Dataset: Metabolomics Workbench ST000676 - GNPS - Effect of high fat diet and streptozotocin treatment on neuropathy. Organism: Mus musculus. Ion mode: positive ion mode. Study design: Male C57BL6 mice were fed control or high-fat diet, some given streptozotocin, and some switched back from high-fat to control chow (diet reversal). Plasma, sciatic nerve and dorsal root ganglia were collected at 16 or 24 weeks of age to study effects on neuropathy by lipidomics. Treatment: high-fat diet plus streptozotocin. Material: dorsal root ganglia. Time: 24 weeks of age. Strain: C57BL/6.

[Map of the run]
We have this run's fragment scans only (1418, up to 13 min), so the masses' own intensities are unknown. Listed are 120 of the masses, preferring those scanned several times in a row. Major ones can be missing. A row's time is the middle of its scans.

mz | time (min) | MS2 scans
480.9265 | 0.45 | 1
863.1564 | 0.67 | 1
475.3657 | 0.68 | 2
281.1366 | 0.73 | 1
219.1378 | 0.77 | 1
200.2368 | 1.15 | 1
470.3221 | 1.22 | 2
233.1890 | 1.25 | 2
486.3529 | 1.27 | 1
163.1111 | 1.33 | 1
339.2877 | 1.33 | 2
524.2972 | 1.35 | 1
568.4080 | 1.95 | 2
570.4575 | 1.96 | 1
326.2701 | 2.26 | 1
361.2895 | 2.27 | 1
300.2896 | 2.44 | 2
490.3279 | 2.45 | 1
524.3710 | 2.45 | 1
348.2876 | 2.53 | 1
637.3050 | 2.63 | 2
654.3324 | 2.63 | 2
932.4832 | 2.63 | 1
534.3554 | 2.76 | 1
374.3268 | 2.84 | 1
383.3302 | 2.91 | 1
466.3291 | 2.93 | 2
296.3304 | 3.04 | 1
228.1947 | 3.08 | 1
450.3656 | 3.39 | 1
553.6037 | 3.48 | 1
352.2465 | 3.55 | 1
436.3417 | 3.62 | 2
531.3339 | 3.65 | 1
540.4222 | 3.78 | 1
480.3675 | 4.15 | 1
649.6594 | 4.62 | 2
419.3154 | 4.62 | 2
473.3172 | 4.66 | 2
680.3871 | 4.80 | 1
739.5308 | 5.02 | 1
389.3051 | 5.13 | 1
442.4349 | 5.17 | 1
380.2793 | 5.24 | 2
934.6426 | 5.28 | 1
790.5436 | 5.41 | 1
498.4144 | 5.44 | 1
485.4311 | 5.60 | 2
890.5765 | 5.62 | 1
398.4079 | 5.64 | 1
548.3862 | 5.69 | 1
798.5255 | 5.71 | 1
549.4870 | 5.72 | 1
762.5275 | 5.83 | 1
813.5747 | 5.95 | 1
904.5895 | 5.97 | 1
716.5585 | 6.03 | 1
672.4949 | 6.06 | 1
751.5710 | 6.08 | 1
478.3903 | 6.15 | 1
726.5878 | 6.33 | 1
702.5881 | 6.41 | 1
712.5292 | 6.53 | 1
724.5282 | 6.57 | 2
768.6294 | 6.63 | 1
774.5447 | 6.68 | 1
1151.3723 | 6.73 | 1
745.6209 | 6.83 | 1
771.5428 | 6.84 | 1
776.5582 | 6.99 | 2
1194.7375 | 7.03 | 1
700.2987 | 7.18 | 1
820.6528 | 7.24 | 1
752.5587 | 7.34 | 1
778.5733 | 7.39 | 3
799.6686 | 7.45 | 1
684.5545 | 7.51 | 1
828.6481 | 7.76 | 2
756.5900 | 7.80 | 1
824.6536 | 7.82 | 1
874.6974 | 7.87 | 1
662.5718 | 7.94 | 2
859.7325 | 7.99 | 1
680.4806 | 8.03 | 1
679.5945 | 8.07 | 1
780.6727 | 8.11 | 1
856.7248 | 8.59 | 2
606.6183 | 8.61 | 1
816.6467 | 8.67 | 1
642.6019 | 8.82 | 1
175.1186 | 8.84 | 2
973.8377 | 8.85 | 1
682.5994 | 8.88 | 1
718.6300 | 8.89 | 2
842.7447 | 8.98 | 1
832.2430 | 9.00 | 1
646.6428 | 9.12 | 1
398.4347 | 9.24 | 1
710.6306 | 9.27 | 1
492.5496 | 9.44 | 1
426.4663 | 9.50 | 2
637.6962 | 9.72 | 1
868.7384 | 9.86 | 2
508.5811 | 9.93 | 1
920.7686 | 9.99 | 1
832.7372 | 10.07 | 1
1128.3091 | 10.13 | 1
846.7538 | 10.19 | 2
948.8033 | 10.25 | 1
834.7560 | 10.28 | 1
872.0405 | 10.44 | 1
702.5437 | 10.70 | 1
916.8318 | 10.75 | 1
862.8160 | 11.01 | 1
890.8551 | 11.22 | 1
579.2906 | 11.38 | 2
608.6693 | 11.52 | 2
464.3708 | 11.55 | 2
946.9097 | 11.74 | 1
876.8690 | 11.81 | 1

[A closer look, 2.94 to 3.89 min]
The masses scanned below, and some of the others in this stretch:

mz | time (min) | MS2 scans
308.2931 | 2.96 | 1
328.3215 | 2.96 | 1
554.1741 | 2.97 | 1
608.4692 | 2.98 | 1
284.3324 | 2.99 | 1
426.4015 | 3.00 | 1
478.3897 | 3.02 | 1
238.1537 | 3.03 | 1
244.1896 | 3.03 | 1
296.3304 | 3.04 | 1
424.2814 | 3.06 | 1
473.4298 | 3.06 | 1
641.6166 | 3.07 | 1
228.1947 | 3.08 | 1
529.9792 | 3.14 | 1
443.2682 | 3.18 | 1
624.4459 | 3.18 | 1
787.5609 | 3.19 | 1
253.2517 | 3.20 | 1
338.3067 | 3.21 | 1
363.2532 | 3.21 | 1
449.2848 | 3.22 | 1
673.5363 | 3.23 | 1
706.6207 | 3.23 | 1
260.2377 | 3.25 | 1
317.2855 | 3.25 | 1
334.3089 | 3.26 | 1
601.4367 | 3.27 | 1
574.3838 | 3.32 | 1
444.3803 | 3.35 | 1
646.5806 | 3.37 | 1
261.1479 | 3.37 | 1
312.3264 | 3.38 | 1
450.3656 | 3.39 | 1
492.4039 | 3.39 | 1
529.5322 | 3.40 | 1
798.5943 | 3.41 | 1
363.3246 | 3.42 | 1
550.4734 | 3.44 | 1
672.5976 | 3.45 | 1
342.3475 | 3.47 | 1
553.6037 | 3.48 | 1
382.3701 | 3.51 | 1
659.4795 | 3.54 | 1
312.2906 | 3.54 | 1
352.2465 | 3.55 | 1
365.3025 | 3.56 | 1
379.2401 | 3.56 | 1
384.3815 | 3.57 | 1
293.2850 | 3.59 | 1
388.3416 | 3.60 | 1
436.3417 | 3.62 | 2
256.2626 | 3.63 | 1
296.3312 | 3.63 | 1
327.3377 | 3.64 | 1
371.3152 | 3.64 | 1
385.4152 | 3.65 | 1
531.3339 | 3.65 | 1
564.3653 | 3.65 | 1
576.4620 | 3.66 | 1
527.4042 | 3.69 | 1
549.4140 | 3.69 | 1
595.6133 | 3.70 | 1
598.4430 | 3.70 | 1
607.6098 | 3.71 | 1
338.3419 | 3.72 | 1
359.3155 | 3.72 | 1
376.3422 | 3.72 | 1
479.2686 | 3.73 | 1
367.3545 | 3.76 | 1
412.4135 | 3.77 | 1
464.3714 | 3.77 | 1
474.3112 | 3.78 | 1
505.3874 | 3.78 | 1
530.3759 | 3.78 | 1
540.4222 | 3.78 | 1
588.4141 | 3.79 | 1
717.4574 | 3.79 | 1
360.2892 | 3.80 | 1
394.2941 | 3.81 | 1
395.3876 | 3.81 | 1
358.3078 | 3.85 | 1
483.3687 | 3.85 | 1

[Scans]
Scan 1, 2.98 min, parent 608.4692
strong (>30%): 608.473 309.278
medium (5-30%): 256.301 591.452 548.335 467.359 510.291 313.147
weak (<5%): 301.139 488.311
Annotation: Ion C32H66NO9+, likely [M+NH4]+ of C32H62O9; structure open. This scan alone may not settle the call. Estimated probability 0.75.
Structure candidates for C32H62O9 [M+NH4]+, most likely first: CCCCCCCCC=CCCCCCCCC(=O)OCCOCCOCCOCCOCCOCCOCCO (in silico): 12% | other: 88%
Peak formulas, by exact mass: 309.278 C20H37O2+ | 467.359 C24H51O8+ | 608.473 precursor

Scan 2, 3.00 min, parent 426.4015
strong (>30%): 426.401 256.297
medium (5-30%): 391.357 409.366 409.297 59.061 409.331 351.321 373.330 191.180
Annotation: Not annotated.

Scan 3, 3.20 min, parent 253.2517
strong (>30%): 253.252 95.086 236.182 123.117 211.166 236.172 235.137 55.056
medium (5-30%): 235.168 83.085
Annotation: Tentative composition C17H33O+.

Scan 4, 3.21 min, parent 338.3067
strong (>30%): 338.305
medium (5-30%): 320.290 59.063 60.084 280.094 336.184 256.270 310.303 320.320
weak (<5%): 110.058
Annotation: No annotation.

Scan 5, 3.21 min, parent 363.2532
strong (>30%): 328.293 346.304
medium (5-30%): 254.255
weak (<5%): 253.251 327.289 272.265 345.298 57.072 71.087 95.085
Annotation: Tentative composition C22H35O4+. Much of the strong signal is not assigned to this ion.

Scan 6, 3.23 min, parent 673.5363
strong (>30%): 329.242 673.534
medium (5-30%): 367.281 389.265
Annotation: Tentative formulas, best first: C37H73N2O8+, score 0.26.

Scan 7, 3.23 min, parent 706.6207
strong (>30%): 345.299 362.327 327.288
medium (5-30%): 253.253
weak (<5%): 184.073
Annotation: Tentative formulas, best first: C40H84NO8+, score 0.41.

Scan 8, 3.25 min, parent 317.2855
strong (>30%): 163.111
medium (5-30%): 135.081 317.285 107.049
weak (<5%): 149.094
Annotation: Tentative composition C22H37O+. Estimated probability 0.75.
Peak formulas, by exact mass: 107.049 C7H7O+ | 135.081 C9H11O+ | 163.111 C11H15O+ | 317.285 precursor

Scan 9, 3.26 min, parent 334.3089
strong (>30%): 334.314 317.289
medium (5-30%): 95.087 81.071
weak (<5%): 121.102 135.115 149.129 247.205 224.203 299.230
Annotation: Small ions: 121.102 C9H13+, 81.071 C6H9+.

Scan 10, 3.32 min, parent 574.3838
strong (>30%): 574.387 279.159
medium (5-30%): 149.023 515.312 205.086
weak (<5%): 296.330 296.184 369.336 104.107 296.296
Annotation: Ion C28H58NNaO7P+, likely [M+Na]+ of C28H58NO7P; structure open. Estimated probability 0.77. Class: Glycerophospholipids.
Peak formulas, by exact mass: 149.023 C8H5O3+ | 205.086 C12H13O3+ | 279.159 C16H23O4+ | 296.330 C20H42N+ | 515.312 C25H49NaO7P+ | 574.387 precursor

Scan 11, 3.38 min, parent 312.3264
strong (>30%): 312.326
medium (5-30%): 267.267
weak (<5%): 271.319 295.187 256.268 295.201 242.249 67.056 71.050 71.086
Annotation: Tentative composition C20H42NO+. The call may need more than this one scan. Estimated probability 0.73.
Peak formulas, by exact mass: 242.249 C15H32NO+ | 267.267 C18H35O+ | 312.326 precursor

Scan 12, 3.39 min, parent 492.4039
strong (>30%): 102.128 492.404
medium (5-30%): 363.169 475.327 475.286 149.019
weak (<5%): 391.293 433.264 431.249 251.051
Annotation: Tentative composition C30H54NO4+. This scan alone may not settle the call. Estimated probability 0.80.

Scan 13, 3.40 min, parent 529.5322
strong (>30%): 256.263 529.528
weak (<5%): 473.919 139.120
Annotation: Tentative formulas, best first: C32H69N2O3+, score 0.14.

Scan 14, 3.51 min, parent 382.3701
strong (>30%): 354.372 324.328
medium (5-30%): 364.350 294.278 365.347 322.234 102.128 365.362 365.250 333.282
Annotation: Tentative formulas, best first: C24H48NO2+, score 0.51. The first would be C24H47NO2 as [M+H]+. Under C24H48NO2+: assigned product ions: 354.372 C23H48NO+, 324.328 C21H42NO+, 294.278 C19H36NO+, 102.128 C6H16N+.

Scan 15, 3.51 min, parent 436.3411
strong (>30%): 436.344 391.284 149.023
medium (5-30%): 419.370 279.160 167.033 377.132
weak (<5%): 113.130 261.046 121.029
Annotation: Tentative composition C26H46NO4+. Estimated probability 0.83. Class: Benzene and substituted derivatives. This scan alone may not settle the call.
Structure candidates for C26H42O4 [M+NH4]+, most likely first: Diisononyl phthalate, CC(C)CCCCCCOC(=O)c1ccccc1C(=O)OCCCCCCC(C)C: 28% | Dinonyl phthalate, CCCCCCCCCOC(=O)c1ccccc1C(=O)OCCCCCCCCC: 7% | 2-octadecoxycarbonylbenzoic acid, CCCCCCCCCCCCCCCCCCOC(=O)c1ccccc1C(=O)O: 7% | Octyl decyl phthalate, CCCCCCCCCCOC(=O)c1ccccc1C(=O)OCCCCCCCC: 5% | other: 53%
Peak formulas, by exact mass: 121.029 C7H5O2+ | 149.023 C8H5O3+ | 167.033 C8H7O4+ | 279.160 C16H23O4+ | 391.284 C24H39O4+ | 436.344 precursor

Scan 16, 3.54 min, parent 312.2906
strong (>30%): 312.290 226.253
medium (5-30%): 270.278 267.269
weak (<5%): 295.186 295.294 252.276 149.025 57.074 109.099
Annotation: Tentative composition C19H38NO2+. Estimated probability 0.75.
Peak formulas, by exact mass: 226.253 C15H32N+ | 267.269 C18H35O+ | 270.278 C17H36NO+ | 312.290 precursor

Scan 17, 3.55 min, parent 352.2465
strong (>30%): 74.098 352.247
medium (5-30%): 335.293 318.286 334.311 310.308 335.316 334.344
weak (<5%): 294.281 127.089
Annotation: Composition C20H34NO4+; not identified further. This scan alone may not settle the call.

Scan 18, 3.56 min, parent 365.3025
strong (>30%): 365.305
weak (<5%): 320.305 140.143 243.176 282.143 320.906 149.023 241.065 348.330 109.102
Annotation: Composition C21H42NaO3+; not identified further. This ion alone may not settle the call.

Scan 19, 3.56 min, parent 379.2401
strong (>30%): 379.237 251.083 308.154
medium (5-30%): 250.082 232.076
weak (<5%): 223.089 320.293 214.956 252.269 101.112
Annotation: Ion C24H31N2O2+, likely [M+H]+ of C24H30N2O2; structure open. This scan alone may not settle the call. Estimated probability 0.78.
Structure candidates for C24H30N2O2 [M+H]+, most likely first: 1,4-bis(pentylamino)anthracene-9,10-dione, CCCCCNc1ccc(NCCCCC)c2c1C(=O)c1ccccc1C2=O: 12% | CCCCNc1ccc(N(C)CCC(C)C)c2c1C(=O)c1ccccc1C2=O (in silico): 3% | CCCCCNc1ccc(NCCC(C)C)c2c1C(=O)c1ccccc1C2=O (in silico): 3% | other: 82%
Peak formulas, by exact mass: 251.083 C15H11N2O2+ | 308.154 C19H20N2O2+• | 379.237 precursor

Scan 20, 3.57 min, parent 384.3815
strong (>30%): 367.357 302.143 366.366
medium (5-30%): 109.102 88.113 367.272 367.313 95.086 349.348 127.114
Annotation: Tentative composition C24H50NO2+. This scan alone may not settle the call. Estimated probability 0.66.
Peak formulas, by exact mass: 95.086 C7H11+ | 109.102 C8H13+ | 349.348 C24H45O+ | 367.357 C24H47O2+

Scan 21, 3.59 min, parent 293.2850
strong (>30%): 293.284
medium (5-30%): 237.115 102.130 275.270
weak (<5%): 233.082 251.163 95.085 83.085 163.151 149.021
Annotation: Composition C20H37O+; not identified further. This scan alone may not settle the call.

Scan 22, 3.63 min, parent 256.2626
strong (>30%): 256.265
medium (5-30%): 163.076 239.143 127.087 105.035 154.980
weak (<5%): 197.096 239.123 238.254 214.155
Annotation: Unknown.

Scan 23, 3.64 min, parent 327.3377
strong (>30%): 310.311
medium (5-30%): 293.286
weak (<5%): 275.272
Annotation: Tentative composition C20H43N2O+. This ion alone may not settle the call. Estimated probability 0.86.
Peak formulas, by exact mass: 310.311 C20H40NO+

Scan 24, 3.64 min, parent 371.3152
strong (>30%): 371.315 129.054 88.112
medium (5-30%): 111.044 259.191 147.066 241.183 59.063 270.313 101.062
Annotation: Composition C22H43O4+; not identified further. This scan alone may not settle the call.

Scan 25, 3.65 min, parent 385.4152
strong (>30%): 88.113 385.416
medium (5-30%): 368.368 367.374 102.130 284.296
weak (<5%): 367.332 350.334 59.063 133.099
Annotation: Small ions: 88.113 C5H14N+. Tentative formulas, best first: C24H53N2O+, score 0.21.

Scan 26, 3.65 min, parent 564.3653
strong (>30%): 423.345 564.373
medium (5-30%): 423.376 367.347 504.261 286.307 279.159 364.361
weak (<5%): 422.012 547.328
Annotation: Mass differences fit C2H8NO4P to 423.345. Tentative formulas, best first: C28H55NO8P+, score 0.32.

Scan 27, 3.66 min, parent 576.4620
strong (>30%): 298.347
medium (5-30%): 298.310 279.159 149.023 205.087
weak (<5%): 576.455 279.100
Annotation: Tentative formulas, best first: C35H62NO5+, score 0.89. Under C35H62NO5+: assigned product ions: 298.347 C20H44N+, 298.310 C19H40NO+, 279.159 C16H23O4+, 149.023 C8H5O3+.

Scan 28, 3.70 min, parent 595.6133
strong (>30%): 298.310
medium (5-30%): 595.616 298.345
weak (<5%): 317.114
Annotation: The ion at 298.310 would be the monomer if this is a proton-bound dimer. Tentative formulas, best first: C38H79N2O2+, score 0.57. The first would be C38H78N2O2 as [M+H]+. Under C38H79N2O2+: fragments: 298.345 C20H44N+, 298.310 C19H40NO+.

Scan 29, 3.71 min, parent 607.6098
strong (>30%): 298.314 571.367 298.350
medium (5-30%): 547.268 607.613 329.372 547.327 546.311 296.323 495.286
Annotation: Tentative composition C39H79N2O2+. This scan alone may not settle the call.

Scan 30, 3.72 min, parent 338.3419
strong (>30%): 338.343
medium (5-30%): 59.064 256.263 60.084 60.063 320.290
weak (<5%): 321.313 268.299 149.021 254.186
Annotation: Composition C22H44NO+; not identified further.

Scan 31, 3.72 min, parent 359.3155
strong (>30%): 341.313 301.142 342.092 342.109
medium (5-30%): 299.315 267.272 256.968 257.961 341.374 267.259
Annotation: Composition C21H43O4+; not identified further. This scan alone may not settle the call.

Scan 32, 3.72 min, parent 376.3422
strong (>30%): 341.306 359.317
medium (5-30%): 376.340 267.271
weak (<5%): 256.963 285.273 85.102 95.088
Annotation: Tentatively the lipid MG 18:0 (C21H42O4, [M+NH4]+). This scan alone may not settle the call. Estimated probability 0.60.
Peak formulas, by exact mass: 341.306 C21H41O3+ | 359.317 C21H43O4+ | 376.340 precursor

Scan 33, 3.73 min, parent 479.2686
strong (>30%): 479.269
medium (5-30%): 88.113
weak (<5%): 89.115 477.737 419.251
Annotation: Tentative composition C28H41NaO3P+. This ion alone may not settle the call.

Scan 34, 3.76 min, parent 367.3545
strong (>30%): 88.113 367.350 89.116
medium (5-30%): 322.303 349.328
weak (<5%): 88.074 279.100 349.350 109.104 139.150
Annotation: Tentative composition C24H47O2+.

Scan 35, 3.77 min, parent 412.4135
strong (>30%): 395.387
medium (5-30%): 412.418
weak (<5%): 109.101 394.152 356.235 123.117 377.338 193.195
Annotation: Mass differences fit NH3 to 395.387. Tentative formulas, best first: C26H54NO2+, score 0.88. The first would be C26H53NO2 as [M+H]+.

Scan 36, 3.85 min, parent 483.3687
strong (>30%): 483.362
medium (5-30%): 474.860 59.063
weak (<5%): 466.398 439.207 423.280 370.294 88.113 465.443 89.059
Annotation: Small ions: 89.059 C4H9O2+, 88.113 C5H14N+.

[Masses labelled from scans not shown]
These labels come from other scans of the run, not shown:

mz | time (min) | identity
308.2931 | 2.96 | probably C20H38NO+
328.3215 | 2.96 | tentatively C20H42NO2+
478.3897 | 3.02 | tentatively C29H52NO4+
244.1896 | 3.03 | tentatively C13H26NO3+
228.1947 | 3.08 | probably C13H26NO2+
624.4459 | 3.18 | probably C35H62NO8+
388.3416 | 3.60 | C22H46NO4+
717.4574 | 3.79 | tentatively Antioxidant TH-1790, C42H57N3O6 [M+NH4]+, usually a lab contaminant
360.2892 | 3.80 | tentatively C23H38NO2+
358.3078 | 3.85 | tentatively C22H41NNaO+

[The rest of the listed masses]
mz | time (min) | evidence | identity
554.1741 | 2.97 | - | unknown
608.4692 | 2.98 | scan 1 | probably C32H62O9 [M+NH4]+
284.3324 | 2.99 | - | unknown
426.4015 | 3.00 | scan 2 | unknown
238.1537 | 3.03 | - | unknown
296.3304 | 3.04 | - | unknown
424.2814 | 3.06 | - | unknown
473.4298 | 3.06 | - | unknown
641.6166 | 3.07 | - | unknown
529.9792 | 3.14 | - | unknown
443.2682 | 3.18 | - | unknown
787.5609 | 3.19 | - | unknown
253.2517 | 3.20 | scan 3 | tentatively C17H33O+
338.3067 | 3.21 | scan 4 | unknown
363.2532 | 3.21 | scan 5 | tentatively C22H35O4+ (the spectrum may be mixed)
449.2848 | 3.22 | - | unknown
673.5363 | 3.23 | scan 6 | unknown
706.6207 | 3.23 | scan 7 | unknown
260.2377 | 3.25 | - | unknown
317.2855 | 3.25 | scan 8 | tentatively C22H37O+
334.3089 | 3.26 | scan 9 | unknown
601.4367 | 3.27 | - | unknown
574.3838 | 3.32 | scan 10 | probably C28H58NO7P [M+Na]+
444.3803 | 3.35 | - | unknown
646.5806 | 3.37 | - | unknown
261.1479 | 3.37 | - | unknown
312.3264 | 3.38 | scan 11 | tentatively C20H42NO+
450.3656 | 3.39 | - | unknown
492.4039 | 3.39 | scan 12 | tentatively C30H54NO4+
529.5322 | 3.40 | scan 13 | unknown
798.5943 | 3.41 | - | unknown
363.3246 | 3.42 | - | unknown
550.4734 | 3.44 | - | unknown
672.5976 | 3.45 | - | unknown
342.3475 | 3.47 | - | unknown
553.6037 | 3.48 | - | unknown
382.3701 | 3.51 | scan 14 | unknown
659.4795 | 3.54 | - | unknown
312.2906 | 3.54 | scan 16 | tentatively C19H38NO2+
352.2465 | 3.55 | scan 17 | probably C20H34NO4+
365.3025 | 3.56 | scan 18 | probably C21H42NaO3+
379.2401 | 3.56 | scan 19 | probably C24H30N2O2 [M+H]+
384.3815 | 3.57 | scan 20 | tentatively C24H50NO2+
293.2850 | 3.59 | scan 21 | probably C20H37O+
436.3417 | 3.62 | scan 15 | tentatively C26H46NO4+
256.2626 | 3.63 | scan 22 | unknown
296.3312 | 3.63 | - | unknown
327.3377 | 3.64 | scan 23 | tentatively C20H43N2O+
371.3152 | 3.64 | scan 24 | probably C22H43O4+
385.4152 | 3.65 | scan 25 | unknown
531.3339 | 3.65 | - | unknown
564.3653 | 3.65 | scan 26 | unknown
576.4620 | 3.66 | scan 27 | unknown
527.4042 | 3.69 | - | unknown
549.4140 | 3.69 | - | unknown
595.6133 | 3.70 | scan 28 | unknown
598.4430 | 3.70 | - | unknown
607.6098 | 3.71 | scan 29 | tentatively C39H79N2O2+
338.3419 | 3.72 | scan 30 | probably C22H44NO+
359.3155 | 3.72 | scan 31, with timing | probably [M+H]+ of the molecule that gives 376.3422 (tentatively MG 18:0)
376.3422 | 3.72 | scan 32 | tentatively MG 18:0, C21H42O4 [M+NH4]+
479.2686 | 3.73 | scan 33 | tentatively C28H41NaO3P+
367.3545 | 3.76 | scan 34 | tentatively C24H47O2+
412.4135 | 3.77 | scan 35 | unknown
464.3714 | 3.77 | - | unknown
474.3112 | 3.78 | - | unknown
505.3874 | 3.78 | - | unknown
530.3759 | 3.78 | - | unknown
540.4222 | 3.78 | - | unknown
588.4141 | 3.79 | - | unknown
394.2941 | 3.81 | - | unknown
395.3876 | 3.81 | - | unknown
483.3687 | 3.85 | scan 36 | unknown

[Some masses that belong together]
- At 3.72 min, 2 masses probably come from one molecule, tentatively MG 18:0 (C21H42O4): 376.3422 [M+NH4]+ and 359.3155 [M+H]+.